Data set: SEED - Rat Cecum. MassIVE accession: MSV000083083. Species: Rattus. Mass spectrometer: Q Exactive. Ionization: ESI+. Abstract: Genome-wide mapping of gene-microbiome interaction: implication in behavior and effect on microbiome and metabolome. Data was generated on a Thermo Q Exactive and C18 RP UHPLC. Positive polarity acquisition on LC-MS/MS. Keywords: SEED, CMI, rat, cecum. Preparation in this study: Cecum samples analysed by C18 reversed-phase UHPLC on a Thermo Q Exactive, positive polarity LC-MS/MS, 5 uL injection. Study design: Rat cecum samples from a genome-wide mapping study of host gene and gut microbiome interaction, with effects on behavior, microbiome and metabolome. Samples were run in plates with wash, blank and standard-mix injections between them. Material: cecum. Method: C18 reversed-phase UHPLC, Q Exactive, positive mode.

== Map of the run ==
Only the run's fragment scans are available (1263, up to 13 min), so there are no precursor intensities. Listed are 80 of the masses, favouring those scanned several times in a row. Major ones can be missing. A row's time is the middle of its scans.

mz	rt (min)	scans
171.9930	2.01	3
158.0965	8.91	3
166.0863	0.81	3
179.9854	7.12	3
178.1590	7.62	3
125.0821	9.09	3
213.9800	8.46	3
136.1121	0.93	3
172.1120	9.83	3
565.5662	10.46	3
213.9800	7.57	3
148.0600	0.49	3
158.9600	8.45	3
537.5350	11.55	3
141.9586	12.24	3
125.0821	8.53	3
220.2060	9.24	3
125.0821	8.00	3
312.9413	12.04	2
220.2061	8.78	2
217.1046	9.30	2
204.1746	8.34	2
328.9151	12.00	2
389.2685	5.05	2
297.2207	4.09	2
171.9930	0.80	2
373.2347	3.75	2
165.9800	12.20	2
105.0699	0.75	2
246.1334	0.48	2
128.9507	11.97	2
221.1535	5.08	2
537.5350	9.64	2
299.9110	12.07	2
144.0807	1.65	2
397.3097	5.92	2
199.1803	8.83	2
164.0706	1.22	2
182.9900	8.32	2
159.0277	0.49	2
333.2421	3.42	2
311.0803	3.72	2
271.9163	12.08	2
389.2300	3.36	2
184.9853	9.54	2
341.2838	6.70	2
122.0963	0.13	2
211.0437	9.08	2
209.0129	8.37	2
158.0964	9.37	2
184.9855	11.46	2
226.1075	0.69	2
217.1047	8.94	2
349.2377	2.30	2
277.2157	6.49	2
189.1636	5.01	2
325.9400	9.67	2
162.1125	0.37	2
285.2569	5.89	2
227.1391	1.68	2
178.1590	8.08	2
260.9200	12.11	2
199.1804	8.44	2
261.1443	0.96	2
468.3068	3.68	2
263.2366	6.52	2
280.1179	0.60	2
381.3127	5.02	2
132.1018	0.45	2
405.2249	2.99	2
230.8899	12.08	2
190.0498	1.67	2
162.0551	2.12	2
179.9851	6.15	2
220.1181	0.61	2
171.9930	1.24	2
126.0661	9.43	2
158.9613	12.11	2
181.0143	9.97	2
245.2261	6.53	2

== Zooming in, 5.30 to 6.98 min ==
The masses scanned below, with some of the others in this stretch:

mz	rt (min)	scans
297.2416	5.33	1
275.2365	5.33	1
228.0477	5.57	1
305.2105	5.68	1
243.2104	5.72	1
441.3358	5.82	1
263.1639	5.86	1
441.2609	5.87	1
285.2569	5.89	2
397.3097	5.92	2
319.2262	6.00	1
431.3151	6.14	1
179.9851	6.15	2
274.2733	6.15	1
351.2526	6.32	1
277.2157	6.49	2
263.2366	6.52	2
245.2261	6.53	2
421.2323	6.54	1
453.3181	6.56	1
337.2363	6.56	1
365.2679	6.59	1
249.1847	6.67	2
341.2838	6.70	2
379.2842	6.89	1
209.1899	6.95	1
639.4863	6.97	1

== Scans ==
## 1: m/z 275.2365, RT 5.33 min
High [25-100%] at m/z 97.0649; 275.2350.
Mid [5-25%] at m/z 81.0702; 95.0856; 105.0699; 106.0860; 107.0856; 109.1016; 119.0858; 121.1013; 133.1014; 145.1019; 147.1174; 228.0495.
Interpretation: Ion formula C19H31O+; adduct and structure open. Estimated probability 1.00.

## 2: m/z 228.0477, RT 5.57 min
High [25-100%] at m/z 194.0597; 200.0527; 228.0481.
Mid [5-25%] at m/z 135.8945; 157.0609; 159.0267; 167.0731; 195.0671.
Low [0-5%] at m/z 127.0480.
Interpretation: Ion formula C13H10NOS+; adduct and structure open. Estimated probability 1.00.

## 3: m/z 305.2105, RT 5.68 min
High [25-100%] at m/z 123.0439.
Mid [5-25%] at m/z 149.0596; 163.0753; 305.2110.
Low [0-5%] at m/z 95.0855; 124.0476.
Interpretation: Ion formula C19H29O3+; adduct and structure open. Estimated probability 0.95. Likely class: Phenols.

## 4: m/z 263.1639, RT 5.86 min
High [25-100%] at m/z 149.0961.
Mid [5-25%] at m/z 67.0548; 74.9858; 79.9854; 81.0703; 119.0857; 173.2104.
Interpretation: Ion formula C16H23O3+; adduct and structure open. Estimated probability 0.98.
Structure candidates for C16H22O3 [M+H]+, most likely first: CC(=CCc1c(O)cc(C)c(C)c1C)CCC(=O)O (10%) | something else (90%)

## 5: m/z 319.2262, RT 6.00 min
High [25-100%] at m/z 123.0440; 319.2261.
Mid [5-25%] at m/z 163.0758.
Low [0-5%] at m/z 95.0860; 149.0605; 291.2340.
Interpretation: Ion C20H31O3+, likely [M+H]+ of C20H30O3; structure open. Estimated probability 0.88.

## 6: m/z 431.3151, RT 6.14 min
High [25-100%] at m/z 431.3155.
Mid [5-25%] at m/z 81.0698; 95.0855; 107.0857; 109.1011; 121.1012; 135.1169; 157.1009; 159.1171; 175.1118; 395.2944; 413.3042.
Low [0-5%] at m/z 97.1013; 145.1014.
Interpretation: Level 3: related to the [M+H-H2O]+ ion of Deoxycholic acid, CC(CCC(=O)O)C1CCC2C3CCC4CC(O)CCC4(C)C3CC(O)C12C, with +C3H4O (+56.0262 Da). That gives C27H43O4+. The scaffold is a hypothesis.

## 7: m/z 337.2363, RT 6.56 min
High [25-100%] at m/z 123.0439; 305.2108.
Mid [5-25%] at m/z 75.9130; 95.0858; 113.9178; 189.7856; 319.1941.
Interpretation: Losses from the precursor: CH4O to 305.2108. Tentative composition C20H33O4+. Estimated probability 0.52.
Structure candidates for C20H32O4 [M+H]+, most likely first: COC(=O)CCCCCCCCCCCCc1cc(O)cc(O)c1 (in silico) (14%) | something else (86%)

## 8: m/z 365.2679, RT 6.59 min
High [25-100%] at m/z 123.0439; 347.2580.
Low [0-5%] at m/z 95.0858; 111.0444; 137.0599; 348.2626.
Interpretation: Ion formula C22H37O4+; adduct and structure open. Estimated probability 0.99.

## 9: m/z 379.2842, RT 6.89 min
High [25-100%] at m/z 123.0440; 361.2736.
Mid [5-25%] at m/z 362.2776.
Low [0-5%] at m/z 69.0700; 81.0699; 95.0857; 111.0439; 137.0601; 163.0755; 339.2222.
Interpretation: Losses from the precursor: H2O to 361.2736. Ion formula C23H39O4+; adduct and structure open. This scan alone may not settle the call. Estimated probability 0.96.

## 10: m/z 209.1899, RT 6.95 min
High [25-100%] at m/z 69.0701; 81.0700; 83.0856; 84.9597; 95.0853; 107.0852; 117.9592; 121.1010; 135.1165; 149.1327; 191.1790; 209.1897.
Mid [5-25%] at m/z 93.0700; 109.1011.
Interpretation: Ion formula C14H25O+; adduct and structure open. Estimated probability 1.00.

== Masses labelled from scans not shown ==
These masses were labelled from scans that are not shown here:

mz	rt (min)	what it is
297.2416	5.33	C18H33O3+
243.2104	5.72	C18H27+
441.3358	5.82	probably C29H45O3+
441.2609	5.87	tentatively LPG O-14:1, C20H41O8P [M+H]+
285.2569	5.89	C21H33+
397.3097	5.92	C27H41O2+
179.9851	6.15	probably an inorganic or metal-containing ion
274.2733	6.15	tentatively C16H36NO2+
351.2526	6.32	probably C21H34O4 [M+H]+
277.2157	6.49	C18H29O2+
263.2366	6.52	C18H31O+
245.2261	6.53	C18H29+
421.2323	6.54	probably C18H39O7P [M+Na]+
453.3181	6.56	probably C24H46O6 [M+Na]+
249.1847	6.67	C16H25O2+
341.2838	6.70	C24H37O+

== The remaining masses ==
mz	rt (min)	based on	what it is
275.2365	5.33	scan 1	C19H31O+
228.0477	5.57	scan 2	C13H10NOS+
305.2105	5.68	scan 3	C19H29O3+
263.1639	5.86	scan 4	C16H23O3+
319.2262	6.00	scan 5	probably C20H30O3 [M+H]+
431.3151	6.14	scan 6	C27H43O4+
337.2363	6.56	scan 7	tentatively C20H33O4+
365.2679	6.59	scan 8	C22H37O4+
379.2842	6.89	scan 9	probably C23H39O4+
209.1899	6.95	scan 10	C14H25O+
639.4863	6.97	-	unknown